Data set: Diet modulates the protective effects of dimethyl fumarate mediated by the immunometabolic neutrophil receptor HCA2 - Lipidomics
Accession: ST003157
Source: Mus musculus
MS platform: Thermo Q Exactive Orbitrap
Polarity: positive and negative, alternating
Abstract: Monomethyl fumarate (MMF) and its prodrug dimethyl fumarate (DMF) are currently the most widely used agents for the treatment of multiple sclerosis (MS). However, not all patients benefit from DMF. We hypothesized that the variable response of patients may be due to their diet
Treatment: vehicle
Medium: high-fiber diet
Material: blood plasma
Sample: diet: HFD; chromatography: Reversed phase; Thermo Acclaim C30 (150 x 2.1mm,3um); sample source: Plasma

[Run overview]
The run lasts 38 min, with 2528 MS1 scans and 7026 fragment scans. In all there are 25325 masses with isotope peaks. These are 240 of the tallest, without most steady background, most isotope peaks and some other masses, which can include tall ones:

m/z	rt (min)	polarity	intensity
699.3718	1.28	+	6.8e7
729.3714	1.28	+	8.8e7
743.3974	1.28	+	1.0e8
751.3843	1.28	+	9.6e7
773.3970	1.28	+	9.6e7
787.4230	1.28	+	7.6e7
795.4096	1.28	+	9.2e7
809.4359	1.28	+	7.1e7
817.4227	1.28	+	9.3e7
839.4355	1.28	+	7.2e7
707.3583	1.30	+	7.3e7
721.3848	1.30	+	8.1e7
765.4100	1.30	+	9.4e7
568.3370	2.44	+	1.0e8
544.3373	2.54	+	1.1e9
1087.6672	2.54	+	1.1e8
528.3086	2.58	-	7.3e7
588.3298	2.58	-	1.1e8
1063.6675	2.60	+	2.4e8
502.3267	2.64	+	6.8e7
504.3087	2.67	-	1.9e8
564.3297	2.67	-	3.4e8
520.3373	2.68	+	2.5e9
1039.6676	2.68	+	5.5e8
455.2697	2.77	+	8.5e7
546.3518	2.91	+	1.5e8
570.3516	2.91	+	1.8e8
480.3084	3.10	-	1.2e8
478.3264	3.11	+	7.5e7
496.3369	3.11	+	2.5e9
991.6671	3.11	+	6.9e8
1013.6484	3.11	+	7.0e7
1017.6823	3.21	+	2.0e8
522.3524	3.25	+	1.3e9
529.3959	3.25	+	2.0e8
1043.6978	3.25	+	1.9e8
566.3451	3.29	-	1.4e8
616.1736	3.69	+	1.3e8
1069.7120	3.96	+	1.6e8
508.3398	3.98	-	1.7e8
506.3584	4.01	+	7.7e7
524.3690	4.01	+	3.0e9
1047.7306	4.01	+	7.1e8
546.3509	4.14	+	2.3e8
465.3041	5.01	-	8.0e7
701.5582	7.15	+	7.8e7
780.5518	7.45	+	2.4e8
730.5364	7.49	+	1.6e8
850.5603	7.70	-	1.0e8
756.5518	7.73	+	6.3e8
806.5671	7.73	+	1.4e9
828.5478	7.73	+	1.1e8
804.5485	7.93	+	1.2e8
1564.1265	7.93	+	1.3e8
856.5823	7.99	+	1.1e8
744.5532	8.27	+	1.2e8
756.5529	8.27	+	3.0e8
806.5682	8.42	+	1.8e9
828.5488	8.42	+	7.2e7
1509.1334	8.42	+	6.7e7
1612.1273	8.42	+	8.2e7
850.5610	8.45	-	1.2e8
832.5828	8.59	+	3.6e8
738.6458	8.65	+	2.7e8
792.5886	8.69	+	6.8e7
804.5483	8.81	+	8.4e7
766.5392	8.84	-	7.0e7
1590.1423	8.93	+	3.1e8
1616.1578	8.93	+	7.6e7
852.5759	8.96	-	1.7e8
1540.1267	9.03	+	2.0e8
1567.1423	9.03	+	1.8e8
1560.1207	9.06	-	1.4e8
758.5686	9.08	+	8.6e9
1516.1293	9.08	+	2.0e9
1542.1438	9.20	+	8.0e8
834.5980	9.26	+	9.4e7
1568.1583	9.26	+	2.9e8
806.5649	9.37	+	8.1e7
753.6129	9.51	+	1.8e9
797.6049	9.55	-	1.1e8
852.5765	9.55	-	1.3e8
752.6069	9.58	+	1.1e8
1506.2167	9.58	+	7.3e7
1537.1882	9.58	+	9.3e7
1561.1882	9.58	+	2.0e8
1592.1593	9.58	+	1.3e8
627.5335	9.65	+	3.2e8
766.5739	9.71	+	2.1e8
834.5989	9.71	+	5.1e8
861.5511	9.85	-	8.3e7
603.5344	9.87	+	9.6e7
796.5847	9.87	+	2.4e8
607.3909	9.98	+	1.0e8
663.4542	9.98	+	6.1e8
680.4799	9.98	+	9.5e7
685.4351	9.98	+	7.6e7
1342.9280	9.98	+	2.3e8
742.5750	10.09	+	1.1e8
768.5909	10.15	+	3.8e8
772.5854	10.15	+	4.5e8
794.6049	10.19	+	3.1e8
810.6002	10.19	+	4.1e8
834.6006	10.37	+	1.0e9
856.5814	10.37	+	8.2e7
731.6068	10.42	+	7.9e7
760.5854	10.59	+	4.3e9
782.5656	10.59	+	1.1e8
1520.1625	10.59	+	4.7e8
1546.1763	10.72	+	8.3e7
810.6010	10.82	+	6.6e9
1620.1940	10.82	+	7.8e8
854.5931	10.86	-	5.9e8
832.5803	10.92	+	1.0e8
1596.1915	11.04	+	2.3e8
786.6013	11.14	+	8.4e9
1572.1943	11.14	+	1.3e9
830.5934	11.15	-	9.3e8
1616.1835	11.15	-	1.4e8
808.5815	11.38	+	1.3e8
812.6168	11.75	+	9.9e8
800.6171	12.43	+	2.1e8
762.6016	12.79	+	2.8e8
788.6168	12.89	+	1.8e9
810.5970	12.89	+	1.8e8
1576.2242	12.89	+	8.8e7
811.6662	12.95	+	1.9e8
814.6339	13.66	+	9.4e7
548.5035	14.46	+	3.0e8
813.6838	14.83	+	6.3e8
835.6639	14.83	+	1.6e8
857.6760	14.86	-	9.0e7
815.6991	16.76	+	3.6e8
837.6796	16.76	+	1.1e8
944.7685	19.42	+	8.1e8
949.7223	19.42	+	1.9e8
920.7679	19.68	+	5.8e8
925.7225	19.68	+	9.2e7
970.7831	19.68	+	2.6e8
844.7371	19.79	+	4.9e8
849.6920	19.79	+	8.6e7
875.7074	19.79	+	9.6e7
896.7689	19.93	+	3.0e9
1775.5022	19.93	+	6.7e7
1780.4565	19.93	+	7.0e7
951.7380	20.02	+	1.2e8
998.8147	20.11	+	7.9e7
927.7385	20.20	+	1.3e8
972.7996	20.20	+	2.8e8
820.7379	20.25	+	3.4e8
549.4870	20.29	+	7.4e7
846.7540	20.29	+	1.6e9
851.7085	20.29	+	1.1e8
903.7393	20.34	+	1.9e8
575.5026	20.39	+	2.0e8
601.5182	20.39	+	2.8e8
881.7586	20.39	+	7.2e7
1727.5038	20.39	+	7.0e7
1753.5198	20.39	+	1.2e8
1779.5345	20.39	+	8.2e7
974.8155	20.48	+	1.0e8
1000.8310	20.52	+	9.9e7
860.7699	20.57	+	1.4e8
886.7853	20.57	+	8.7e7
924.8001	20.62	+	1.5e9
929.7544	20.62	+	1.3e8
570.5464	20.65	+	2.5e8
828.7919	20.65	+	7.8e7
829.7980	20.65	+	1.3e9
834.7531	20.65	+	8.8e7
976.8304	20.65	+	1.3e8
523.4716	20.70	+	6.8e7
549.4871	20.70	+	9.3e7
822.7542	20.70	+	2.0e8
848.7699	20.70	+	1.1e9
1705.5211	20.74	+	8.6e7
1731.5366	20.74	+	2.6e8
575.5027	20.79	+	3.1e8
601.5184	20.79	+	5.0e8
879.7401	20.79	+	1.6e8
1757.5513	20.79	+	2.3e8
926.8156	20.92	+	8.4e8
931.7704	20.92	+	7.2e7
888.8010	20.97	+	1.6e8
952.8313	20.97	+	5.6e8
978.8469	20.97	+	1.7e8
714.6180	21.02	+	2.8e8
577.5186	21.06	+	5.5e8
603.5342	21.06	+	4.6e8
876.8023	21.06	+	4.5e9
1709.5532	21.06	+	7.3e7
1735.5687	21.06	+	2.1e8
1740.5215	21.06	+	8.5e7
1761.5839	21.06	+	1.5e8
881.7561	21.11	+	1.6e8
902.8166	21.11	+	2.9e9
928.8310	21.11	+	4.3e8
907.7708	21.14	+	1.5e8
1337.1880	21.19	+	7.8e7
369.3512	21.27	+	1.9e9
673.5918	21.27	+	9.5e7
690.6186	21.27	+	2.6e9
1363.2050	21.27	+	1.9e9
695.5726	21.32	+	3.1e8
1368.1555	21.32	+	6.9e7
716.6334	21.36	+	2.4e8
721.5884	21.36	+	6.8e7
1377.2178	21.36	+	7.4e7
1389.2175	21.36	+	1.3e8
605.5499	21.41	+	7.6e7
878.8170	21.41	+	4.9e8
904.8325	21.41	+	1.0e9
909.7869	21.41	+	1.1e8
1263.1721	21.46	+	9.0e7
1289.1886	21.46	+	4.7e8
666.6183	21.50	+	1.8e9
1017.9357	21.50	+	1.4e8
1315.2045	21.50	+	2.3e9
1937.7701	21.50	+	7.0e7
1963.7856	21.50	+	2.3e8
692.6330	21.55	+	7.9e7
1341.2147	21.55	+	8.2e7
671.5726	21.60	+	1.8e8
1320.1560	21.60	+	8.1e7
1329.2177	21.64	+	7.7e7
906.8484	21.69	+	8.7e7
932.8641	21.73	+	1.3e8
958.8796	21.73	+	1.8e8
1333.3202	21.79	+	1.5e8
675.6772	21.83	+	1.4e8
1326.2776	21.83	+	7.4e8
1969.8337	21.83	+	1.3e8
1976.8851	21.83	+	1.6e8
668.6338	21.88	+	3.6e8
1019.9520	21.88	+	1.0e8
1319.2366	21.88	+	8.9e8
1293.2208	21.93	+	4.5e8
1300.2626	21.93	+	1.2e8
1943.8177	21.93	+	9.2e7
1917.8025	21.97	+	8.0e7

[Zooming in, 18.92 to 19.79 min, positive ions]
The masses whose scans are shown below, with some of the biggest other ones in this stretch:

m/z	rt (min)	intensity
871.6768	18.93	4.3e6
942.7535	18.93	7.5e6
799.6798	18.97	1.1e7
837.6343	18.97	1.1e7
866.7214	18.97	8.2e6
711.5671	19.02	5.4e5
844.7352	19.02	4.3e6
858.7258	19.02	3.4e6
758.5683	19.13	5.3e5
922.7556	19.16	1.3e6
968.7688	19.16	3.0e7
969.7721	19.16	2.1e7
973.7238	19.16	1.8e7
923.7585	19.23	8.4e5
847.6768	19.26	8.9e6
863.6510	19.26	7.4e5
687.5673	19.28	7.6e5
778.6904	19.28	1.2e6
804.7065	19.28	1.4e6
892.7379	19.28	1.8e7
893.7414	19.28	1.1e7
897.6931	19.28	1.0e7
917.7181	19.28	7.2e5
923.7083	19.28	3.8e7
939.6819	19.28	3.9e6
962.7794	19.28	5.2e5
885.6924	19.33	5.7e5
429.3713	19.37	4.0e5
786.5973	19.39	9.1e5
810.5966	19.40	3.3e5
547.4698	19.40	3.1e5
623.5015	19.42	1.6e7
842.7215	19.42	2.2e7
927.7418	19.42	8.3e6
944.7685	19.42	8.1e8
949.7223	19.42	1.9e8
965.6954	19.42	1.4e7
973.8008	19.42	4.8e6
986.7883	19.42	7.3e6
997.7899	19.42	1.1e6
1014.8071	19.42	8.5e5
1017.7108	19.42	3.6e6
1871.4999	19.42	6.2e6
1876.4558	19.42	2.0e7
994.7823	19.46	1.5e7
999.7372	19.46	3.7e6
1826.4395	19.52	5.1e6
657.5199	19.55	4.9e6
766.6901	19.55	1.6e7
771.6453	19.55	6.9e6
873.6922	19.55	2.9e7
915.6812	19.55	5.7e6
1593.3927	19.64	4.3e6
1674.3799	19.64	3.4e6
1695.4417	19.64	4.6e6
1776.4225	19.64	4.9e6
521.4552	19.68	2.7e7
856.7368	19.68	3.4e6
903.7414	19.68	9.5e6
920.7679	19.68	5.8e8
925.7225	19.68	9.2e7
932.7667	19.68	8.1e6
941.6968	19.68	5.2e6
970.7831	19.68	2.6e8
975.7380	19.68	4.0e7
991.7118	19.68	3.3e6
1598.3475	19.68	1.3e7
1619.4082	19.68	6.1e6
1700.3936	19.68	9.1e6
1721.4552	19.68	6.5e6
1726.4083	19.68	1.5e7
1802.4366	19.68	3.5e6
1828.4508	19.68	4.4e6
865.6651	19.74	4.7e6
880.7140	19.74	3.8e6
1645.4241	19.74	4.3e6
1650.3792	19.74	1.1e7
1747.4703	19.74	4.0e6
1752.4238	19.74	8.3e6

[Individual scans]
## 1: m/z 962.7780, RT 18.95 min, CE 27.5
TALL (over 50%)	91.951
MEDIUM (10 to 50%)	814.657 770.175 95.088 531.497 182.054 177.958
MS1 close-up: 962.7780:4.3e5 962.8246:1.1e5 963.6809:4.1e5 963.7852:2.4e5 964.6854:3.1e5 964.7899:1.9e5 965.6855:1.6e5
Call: Best ion formula, uncertain: C59H105NNaO7+. Another ion of the same compound would help confirm this. Some main peaks are unassigned, so the spectrum may be mixed.

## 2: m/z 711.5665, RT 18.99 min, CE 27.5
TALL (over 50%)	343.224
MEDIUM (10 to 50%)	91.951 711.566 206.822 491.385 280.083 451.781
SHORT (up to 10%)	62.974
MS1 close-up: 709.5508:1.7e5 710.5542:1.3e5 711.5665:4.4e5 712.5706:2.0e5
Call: Probably CE 20:4;O, C47H76O3, as [M+Na]+. This scan alone may not settle the call. (p = 0.74).
Peaks:
  m/z 711.566 precursor
  m/z 491.385 C32H52NaO2+
  m/z 343.224 C20H32NaO3+

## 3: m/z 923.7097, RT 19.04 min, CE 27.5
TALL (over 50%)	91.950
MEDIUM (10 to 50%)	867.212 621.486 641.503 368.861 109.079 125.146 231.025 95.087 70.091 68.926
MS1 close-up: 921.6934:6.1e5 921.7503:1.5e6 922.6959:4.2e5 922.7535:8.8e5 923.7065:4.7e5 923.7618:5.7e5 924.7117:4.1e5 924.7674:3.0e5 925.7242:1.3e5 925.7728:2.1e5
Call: Best ion formula, uncertain: C59H96NaO6+. Another ion of the same compound would help confirm this. The spectrum may be mixed.

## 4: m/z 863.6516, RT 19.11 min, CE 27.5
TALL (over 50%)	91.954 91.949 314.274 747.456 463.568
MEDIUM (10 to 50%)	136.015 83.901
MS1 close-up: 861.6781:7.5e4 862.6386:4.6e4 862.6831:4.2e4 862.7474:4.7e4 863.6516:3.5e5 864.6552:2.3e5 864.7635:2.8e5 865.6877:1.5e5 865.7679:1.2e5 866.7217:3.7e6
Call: Best ion formula, uncertain: C53H92KO6+. Another ion of the same compound would help confirm this. Some main peaks are unassigned, so the spectrum may be mixed.

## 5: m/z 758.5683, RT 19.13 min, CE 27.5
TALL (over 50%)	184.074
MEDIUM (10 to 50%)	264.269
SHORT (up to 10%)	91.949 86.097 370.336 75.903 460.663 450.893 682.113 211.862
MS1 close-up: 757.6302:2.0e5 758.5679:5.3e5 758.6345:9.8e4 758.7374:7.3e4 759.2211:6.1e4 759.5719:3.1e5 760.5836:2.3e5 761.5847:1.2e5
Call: PC 34:2, C42H80NO8P, [M+H]+; phosphatidylcholine by its class-specific fragments.
Peaks:
  m/z 264.269 C18H34N+
  m/z 184.074 C5H15NO4P+
  m/z 86.097 C5H12N+

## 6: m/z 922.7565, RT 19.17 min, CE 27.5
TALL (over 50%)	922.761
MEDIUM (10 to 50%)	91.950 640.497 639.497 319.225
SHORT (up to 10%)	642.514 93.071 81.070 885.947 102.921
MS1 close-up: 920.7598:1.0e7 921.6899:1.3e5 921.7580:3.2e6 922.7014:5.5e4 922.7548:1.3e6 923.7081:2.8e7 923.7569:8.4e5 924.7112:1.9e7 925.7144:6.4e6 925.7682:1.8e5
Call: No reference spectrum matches. No confident formula. Fragments with one fitting formula: 93.071 C7H9+, 81.070 C6H9+.

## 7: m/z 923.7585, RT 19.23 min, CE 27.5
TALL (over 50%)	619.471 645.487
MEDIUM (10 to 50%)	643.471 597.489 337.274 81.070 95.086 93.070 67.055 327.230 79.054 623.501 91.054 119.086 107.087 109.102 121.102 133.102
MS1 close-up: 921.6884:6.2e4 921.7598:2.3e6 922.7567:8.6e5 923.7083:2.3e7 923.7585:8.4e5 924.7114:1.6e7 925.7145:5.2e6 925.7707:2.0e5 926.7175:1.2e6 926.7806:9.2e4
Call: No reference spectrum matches. No confident formula. Fragments with one fitting formula: 133.102 C10H13+, 121.102 C9H13+, 119.086 C9H11+, 109.102 C8H13+, 107.087 C8H11+, 95.086 C7H11+, 93.070 C7H9+, 91.054 C7H7+, 81.070 C6H9+, 79.054 C6H7+, 67.055 C5H7+. The spectrum may be mixed.

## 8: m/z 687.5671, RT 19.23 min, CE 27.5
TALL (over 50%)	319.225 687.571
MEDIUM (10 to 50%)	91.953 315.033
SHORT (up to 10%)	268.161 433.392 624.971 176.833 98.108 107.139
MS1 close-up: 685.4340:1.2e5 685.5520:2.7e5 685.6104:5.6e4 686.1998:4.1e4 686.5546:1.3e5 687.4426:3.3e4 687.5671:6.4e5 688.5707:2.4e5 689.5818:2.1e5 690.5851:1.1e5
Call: Probably CE 18:2;O, C45H76O3, as [M+Na]+. This scan alone may not settle the call. (p = 0.78)

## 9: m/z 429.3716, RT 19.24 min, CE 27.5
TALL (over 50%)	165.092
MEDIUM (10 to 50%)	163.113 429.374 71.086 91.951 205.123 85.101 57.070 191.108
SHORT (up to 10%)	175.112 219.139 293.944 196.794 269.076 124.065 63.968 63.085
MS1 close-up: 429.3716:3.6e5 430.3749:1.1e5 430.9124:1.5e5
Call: Composition C29H49O2+; not identified further. (p = 0.98).
Candidates for C29H48O2 [M+H]+, with the chance of each:
  Cc1c(C)c2c(c(C)c1O)CCC(C)(C=CCC(C)CCCC(C)CCCC(C)C)O2 (0.26)
  none of these (0.74)
Peaks:
  m/z 429.374 precursor
  m/z 219.139 C14H19O2+
  m/z 205.123 C13H17O2+
  m/z 191.108 C12H15O2+
  m/z 175.112 C12H15O+
  m/z 165.092 C10H13O2+
  m/z 163.113 C11H15O+
  m/z 85.101 C6H13+
  m/z 71.086 C5H11+
  m/z 57.070 C4H9+

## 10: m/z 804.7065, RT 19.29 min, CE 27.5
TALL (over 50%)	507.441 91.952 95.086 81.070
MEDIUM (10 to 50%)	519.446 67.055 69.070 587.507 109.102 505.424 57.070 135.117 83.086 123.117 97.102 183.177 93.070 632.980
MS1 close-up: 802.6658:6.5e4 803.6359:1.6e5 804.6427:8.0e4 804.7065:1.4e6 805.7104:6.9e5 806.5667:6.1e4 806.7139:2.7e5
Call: Lipid: TG 47:3 (C50H90O6, [M+NH4]+).
Peaks:
  m/z 587.507 C38H67O4+
  m/z 519.446 C33H59O4+
  m/z 507.441 C32H59O4+
  m/z 505.424 C32H57O4+
  m/z 135.117 C10H15+
  m/z 123.117 C9H15+
  m/z 109.102 C8H13+
  m/z 97.102 C7H13+
  m/z 95.086 C7H11+
  m/z 93.070 C7H9+
  m/z 83.086 C6H11+
  m/z 81.070 C6H9+
  m/z 69.070 C5H9+
  m/z 67.055 C5H7+
  m/z 57.070 C4H9+

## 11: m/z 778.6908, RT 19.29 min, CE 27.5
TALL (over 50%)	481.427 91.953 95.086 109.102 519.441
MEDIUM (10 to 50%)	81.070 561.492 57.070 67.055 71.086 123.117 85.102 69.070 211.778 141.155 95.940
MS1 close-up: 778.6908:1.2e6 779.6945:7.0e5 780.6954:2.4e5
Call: Level 3: TG 45:2 | C48H88O6 | [M+NH4]+.
Peaks:
  m/z 561.492 C36H65O4+
  m/z 519.441 C33H59O4+
  m/z 481.427 C30H57O4+
  m/z 123.117 C9H15+
  m/z 109.102 C8H13+
  m/z 95.086 C7H11+
  m/z 85.102 C6H13+
  m/z 81.070 C6H9+
  m/z 71.086 C5H11+
  m/z 69.070 C5H9+
  m/z 67.055 C5H7+
  m/z 57.070 C4H9+

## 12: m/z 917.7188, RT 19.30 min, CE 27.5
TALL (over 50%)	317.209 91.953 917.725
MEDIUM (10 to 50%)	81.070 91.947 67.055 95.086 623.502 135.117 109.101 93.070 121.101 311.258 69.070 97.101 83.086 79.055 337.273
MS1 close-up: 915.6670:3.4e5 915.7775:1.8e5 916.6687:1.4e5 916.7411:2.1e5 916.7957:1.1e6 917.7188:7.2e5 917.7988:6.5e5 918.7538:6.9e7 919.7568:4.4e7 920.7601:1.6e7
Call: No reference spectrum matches. No confident formula. Fragments with one fitting formula: 135.117 C10H15+, 121.101 C9H13+, 109.101 C8H13+, 97.101 C7H13+, 95.086 C7H11+, 93.070 C7H9+, 83.086 C6H11+, 81.070 C6H9+, 79.055 C6H7+, 69.070 C5H9+, 67.055 C5H7+.

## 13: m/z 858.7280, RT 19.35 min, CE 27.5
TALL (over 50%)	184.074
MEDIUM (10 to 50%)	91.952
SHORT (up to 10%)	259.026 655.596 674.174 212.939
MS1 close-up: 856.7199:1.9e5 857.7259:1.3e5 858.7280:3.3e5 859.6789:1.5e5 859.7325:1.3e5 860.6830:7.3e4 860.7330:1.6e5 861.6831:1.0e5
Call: Lipid: PC O-42:1 (C50H100NO7P, [M+H]+).
Peaks:
  m/z 184.074 C5H15NO4P+

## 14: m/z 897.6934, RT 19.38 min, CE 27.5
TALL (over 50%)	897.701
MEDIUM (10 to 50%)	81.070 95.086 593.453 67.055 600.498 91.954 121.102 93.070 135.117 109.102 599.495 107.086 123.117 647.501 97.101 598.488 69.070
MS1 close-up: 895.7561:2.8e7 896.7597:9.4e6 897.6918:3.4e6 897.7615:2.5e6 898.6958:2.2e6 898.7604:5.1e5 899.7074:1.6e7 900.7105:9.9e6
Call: Best ion formula, uncertain: C57H94NaO6+.
Peaks:
  m/z 897.701 precursor
  m/z 593.453 C37H62NaO4+
  m/z 135.117 C10H15+
  m/z 123.117 C9H15+
  m/z 121.102 C9H13+
  m/z 109.102 C8H13+
  m/z 107.086 C8H11+
  m/z 97.101 C7H13+
  m/z 95.086 C7H11+
  m/z 93.070 C7H9+
  m/z 81.070 C6H9+
  m/z 69.070 C5H9+
  m/z 67.055 C5H7+

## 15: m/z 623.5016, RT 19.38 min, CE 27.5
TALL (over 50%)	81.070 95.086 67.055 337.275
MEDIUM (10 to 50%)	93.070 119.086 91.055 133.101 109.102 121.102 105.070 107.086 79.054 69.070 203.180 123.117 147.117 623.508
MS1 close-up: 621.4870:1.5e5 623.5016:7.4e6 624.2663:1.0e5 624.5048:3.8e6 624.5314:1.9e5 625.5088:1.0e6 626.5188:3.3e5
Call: Composition C41H67O4+; not identified further. (p = 0.97). Likely class: Glycerolipids.
Peaks:
  m/z 623.508 precursor
  m/z 337.275 C21H37O3+
  m/z 203.180 C15H23+
  m/z 147.117 C11H15+
  m/z 133.101 C10H13+
  m/z 123.117 C9H15+
  m/z 121.102 C9H13+
  m/z 119.086 C9H11+
  m/z 109.102 C8H13+
  m/z 107.086 C8H11+
  m/z 105.070 C8H9+
  m/z 95.086 C7H11+
  m/z 93.070 C7H9+
  m/z 91.055 C7H7+
  m/z 81.070 C6H9+
  m/z 79.054 C6H7+
  m/z 69.070 C5H9+
  m/z 67.055 C5H7+

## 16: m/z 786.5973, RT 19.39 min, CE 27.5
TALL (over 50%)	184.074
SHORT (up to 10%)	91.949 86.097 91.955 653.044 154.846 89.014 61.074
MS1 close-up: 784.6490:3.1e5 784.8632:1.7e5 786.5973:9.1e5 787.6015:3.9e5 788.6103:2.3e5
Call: PC 36:2, C44H84NO8P, [M+H]+; phosphatidylcholine by its class-specific fragments.
Peaks:
  m/z 184.074 C5H15NO4P+
  m/z 86.097 C5H12N+

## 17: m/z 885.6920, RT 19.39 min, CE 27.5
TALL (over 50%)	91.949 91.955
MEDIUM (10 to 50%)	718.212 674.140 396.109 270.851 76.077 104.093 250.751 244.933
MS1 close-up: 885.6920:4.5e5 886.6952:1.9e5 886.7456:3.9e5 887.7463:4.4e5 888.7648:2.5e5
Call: Best ion formula, uncertain: C56H94NaO6+. Another ion of the same compound would help confirm this. Some main peaks are unassigned, so the spectrum may be mixed.

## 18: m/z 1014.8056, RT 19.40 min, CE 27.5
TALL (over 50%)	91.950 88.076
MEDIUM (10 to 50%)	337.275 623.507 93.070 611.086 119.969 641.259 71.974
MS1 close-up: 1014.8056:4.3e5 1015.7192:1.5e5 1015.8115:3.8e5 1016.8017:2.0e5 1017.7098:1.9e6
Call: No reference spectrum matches. No confident formula. Fragments with one fitting formula: 93.070 C7H9+, 88.076 C4H10NO+.

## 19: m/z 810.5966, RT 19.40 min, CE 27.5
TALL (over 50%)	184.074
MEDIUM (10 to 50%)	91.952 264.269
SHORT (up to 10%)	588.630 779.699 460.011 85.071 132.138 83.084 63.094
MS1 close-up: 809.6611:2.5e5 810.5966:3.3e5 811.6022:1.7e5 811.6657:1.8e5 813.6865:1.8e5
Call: phosphatidylcholine; PC 38:4; C46H84NO8P; [M+H]+.
Peaks:
  m/z 264.269 C18H34N+
  m/z 184.074 C5H15NO4P+
  m/z 132.138 C7H18NO+

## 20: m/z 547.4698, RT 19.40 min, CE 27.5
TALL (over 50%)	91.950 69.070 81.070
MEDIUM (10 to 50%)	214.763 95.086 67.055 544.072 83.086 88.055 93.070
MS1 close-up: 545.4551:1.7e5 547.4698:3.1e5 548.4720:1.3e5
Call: Best ion formula, uncertain: C35H63O4+. (p = 0.61).
Peaks:
  m/z 95.086 C7H11+
  m/z 93.070 C7H9+
  m/z 83.086 C6H11+
  m/z 81.070 C6H9+
  m/z 69.070 C5H9+
  m/z 67.055 C5H7+

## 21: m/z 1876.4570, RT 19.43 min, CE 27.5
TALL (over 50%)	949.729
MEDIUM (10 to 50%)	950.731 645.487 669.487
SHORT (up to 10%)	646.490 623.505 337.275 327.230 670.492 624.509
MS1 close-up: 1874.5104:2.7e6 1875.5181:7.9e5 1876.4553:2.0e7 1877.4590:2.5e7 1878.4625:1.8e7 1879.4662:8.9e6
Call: Best ion formula, uncertain: C122H196NaO12+. Another ion of the same compound would help confirm this. Some main peaks are unassigned, so the spectrum may be mixed.

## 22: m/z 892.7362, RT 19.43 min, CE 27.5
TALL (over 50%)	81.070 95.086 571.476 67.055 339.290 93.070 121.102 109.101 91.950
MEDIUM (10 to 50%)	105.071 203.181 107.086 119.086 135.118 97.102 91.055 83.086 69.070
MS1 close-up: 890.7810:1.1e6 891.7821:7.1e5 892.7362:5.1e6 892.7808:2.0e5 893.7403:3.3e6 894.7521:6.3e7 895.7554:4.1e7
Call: Best ion formula, uncertain: C57H98NO6+.
Peaks:
  m/z 571.476 C37H63O4+
  m/z 339.290 C21H39O3+
  m/z 203.181 C15H23+
  m/z 135.118 C10H15+
  m/z 121.102 C9H13+
  m/z 119.086 C9H11+
  m/z 109.101 C8H13+
  m/z 107.086 C8H11+
  m/z 105.071 C8H9+
  m/z 97.102 C7H13+
  m/z 95.086 C7H11+
  m/z 93.070 C7H9+
  m/z 91.055 C7H7+
  m/z 83.086 C6H11+
  m/z 81.070 C6H9+
  m/z 69.070 C5H9+
  m/z 67.055 C5H7+

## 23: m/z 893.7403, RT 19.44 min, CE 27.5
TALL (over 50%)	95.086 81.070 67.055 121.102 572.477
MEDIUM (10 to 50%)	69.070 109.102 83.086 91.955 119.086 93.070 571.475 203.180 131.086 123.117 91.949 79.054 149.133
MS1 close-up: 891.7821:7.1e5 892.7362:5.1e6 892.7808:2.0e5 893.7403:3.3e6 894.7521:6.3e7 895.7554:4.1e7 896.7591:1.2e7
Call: Best ion formula, uncertain: C57H98NO6+.

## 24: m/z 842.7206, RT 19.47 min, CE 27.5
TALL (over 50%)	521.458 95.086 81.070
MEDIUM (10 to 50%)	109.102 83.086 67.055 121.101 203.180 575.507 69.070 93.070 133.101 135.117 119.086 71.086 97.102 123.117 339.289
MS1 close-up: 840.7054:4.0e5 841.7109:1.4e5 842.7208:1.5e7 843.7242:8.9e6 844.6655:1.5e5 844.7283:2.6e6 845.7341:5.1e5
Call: [M+NH4]+ of TG 50:5, C53H92O6 (rule-based lipid annotation).
Peaks:
  m/z 575.507 C37H67O4+
  m/z 521.458 C33H61O4+
  m/z 339.289 C21H39O3+
  m/z 203.180 C15H23+
  m/z 135.117 C10H15+
  m/z 133.101 C10H13+
  m/z 123.117 C9H15+
  m/z 121.101 C9H13+
  m/z 119.086 C9H11+
  m/z 109.102 C8H13+
  m/z 97.102 C7H13+
  m/z 95.086 C7H11+
  m/z 93.070 C7H9+
  m/z 83.086 C6H11+
  m/z 81.070 C6H9+
  m/z 71.086 C5H11+
  m/z 69.070 C5H9+
  m/z 67.055 C5H7+

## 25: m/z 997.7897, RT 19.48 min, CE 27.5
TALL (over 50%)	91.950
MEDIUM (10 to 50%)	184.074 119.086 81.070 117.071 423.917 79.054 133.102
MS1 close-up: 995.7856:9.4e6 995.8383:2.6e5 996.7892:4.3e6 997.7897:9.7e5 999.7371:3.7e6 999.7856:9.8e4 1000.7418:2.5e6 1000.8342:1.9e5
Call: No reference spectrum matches. No confident formula. Fragments with one fitting formula: 133.102 C10H13+, 119.086 C9H11+, 117.071 C9H9+, 81.070 C6H9+, 79.054 C6H7+.

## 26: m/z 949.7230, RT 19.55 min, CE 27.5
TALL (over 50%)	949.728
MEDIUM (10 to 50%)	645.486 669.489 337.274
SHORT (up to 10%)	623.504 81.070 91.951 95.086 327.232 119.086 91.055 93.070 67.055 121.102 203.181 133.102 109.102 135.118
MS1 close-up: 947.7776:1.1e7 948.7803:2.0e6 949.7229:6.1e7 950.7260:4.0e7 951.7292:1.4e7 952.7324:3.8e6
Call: Ion C61H98NaO6+, likely [M+Na]+ of C61H98O6; structure open. (p = 0.78).
Peaks:
  m/z 949.728 precursor
  m/z 203.181 C15H23+
  m/z 135.118 C10H15+
  m/z 133.102 C10H13+
  m/z 121.102 C9H13+
  m/z 119.086 C9H11+
  m/z 109.102 C8H13+
  m/z 95.086 C7H11+
  m/z 93.070 C7H9+
  m/z 91.055 C7H7+
  m/z 81.070 C6H9+
  m/z 67.055 C5H7+

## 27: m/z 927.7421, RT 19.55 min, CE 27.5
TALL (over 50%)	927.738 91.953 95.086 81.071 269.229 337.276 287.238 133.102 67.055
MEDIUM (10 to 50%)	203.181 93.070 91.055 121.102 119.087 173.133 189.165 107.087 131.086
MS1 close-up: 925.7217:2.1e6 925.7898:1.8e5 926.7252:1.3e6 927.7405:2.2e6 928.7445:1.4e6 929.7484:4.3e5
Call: Appears at about the same time as scan 26, and the two masses fit one molecule, C61H98O6, as [M+Na]+ there and [M+H]+ here. Going by this scan only: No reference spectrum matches. No confident formula. Fragments with one fitting formula: 173.133 C13H17+, 133.102 C10H13+, 131.086 C10H11+, 121.102 C9H13+, 119.087 C9H11+, 107.087 C8H11+, 95.086 C7H11+, 93.070 C7H9+, 91.055 C7H7+, 81.071 C6H9+, 67.055 C5H7+. Possible markers: 91.055 (benzyl or tropylium).

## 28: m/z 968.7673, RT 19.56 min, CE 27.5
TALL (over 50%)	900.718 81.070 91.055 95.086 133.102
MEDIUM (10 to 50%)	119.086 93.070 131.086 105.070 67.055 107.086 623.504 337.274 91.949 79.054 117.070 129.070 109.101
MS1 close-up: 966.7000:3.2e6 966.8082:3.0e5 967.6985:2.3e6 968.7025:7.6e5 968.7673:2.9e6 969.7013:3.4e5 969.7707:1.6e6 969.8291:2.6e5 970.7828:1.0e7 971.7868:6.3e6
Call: Composition C63H102NO6+; not identified further. (p = 1.00). Likely class: Glycerolipids.
Peaks:
  m/z 900.718 C58H94NO6+ (loss of C5H8)
  m/z 623.504 C41H67O4+
  m/z 337.274 C21H37O3+
  m/z 133.102 C10H13+
  m/z 131.086 C10H11+
  m/z 129.070 C10H9+
  m/z 119.086 C9H11+
  m/z 117.070 C9H9+
  m/z 109.101 C8H13+
  m/z 107.086 C8H11+
  m/z 105.070 C8H9+
  m/z 95.086 C7H11+
  m/z 93.070 C7H9+
  m/z 91.055 C7H7+
  m/z 81.070 C6H9+
  m/z 79.054 C6H7+
  m/z 67.055 C5H7+

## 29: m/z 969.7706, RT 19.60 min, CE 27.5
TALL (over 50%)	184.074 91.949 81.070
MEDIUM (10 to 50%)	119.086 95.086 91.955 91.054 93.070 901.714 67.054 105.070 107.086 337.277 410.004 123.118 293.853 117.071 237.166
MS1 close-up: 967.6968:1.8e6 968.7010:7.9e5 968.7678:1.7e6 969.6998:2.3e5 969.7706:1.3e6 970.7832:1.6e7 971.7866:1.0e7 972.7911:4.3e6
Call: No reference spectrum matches. No confident formula. Neutral losses: C5H8 to 901.714. Fragments with one fitting formula: 123.118 C9H15+, 119.086 C9H11+, 117.071 C9H9+, 107.086 C8H11+, 105.070 C8H9+, 95.086 C7H11+, 93.070 C7H9+, 91.054 C7H7+, 81.070 C6H9+, 67.054 C5H7+. Possible markers: 91.054 (benzyl or tropylium).

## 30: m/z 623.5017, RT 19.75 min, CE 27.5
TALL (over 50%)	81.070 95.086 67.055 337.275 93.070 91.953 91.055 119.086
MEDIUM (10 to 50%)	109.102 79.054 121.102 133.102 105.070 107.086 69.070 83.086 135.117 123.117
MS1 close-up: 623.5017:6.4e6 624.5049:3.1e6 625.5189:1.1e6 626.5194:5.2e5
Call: This mass peaks at the same time as that of scan 26, whose fragments include this mass, so it may be a piece broken off in the ion source. From this scan alone: Best ion formula, uncertain: C41H67O4+.
Peaks:
  m/z 337.275 C21H37O3+
  m/z 135.117 C10H15+
  m/z 133.102 C10H13+
  m/z 123.117 C9H15+
  m/z 121.102 C9H13+
  m/z 119.086 C9H11+
  m/z 109.102 C8H13+
  m/z 107.086 C8H11+
  m/z 105.070 C8H9+
  m/z 95.086 C7H11+
  m/z 93.070 C7H9+
  m/z 91.055 C7H7+
  m/z 83.086 C6H11+
  m/z 81.070 C6H9+
  m/z 79.054 C6H7+
  m/z 69.070 C5H9+
  m/z 67.055 C5H7+

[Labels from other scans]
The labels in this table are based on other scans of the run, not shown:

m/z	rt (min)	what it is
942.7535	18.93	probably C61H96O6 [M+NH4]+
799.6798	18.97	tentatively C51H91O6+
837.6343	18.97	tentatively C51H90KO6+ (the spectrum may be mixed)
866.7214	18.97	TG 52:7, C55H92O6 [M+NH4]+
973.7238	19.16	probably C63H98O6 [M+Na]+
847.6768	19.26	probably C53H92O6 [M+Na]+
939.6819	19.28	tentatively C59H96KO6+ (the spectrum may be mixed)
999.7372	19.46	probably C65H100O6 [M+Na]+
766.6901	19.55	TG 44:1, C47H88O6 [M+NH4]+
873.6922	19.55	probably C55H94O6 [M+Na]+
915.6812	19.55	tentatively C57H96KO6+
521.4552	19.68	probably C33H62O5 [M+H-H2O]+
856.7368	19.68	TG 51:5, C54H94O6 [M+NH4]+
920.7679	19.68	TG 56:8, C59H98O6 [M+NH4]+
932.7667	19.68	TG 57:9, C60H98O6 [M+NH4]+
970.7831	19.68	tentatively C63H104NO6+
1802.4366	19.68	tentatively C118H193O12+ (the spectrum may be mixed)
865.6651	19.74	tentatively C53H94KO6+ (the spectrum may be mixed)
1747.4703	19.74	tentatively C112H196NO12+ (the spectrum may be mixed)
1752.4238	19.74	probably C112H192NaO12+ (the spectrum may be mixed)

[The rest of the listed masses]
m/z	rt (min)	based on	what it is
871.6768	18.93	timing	probably [M+Na]+ of the molecule that gives 866.7214 (TG 52:7)
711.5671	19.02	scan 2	likely CE 20:4;O, C47H76O3 [M+Na]+
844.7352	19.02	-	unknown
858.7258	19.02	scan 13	PC O-42:1, C50H100NO7P [M+H]+
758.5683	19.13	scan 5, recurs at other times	PC 34:2, C42H80NO8P [M+H]+ (perhaps background, or a peak's tail)
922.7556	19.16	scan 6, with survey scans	probably an isotope peak of 918.7535
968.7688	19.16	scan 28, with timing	probably [M+NH4]+ of the molecule that gives 973.7238 (C63H98O6)
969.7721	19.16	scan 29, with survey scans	probably an isotope peak of 968.7688
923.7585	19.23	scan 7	unknown
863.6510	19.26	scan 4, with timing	probably [M+K]+ of the molecule that gives 847.6768 (C53H92O6)
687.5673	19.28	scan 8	likely CE 18:2;O, C45H76O3 [M+Na]+
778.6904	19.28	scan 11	TG 45:2, C48H88O6 [M+NH4]+
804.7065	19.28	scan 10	TG 47:3, C50H90O6 [M+NH4]+
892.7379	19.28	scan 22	tentatively C57H98NO6+
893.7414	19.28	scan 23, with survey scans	probably an isotope peak of 892.7379
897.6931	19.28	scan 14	tentatively C57H94NaO6+
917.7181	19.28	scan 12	unknown
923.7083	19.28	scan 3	tentatively C59H96NaO6+ (the spectrum may be mixed)
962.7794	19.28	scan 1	tentatively C59H105NNaO7+ (the spectrum may be mixed)
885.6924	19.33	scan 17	tentatively C56H94NaO6+ (the spectrum may be mixed)
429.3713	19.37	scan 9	C29H49O2+
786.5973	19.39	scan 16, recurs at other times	PC 36:2, C44H84NO8P [M+H]+ (perhaps background, or a peak's tail)
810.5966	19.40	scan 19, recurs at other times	PC 38:4, C46H84NO8P [M+H]+ (perhaps background, or a peak's tail)
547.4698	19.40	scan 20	tentatively C35H63O4+
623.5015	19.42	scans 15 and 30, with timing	C41H67O4+, probably an in-source fragment of the molecule that gives 949.7223 (C61H98O6)
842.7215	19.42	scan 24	TG 50:5, C53H92O6 [M+NH4]+
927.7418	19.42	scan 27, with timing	probably [M+H]+ of the molecule that gives 949.7223 (C61H98O6)
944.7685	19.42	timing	probably [M+NH4]+ of the molecule that gives 949.7223 (C61H98O6)
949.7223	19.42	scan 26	probably C61H98O6 [M+Na]+
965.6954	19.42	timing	probably [M+K]+ of the molecule that gives 949.7223 (C61H98O6)
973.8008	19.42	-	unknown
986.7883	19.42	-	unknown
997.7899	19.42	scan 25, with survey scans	probably an isotope peak of 994.7823
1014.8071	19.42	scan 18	unknown
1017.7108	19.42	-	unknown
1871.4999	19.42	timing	probably [2M+NH4]+ of the molecule that gives 949.7223 (C61H98O6)
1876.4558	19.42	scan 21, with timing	probably [2M+Na]+ of the molecule that gives 949.7223 (C61H98O6)
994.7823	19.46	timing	probably [M+NH4]+ of the molecule that gives 999.7372 (C65H100O6)
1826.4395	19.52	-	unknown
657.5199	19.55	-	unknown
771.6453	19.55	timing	probably [M+Na]+ of the molecule that gives 766.6901 (TG 44:1)
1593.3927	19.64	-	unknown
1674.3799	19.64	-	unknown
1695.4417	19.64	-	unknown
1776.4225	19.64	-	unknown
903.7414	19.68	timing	probably [M+H]+ of the molecule that gives 920.7679 (TG 56:8)
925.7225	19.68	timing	probably [M+Na]+ of the molecule that gives 920.7679 (TG 56:8)
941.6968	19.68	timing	probably [M+K]+ of the molecule that gives 920.7679 (TG 56:8)
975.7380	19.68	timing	probably [M+Na]+ of the molecule that gives 970.7831 (tentatively C63H100O6)
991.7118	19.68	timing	probably [M+K]+ of the molecule that gives 970.7831 (tentatively C63H100O6)
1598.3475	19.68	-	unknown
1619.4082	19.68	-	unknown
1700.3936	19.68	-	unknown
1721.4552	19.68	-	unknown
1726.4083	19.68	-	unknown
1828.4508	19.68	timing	probably [2M+Na]+ of the molecule that gives 920.7679 (TG 56:8)
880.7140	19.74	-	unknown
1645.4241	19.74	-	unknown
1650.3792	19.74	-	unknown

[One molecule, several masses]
- At 18.97 min, 2 masses probably come from one molecule, TG 52:7 (C55H92O6): 866.7214 [M+NH4]+ and 871.6768 [M+Na]+.
- At 19.16 min, 2 masses probably come from one molecule, C63H98O6: 973.7238 [M+Na]+ and 968.7688 [M+NH4]+.
- At 19.26 min, 2 masses probably come from one molecule, C53H92O6: 847.6768 [M+Na]+ and 863.6510 [M+K]+.
- At 19.42 min, 7 masses probably come from one molecule, C61H98O6: 949.7223 [M+Na]+, 927.7418 [M+H]+, 944.7685 [M+NH4]+, 965.6954 [M+K]+, 1876.4558 [2M+Na]+, 1871.4999 [2M+NH4]+ and 623.5015 fragment.
- At 19.46 min, 2 masses probably come from one molecule, C65H100O6: 999.7372 [M+Na]+ and 994.7823 [M+NH4]+.
- At 19.55 min, 2 masses probably come from one molecule, TG 44:1 (C47H88O6): 766.6901 [M+NH4]+ and 771.6453 [M+Na]+.
- At 19.68 min, 5 masses probably come from one molecule, TG 56:8 (C59H98O6): 920.7679 [M+NH4]+, 903.7414 [M+H]+, 925.7225 [M+Na]+, 941.6968 [M+K]+ and 1828.4508 [2M+Na]+.
- At 19.68 min, 3 masses probably come from one molecule, C63H100O6: 970.7831 [M+NH4]+, 975.7380 [M+Na]+ and 991.7118 [M+K]+.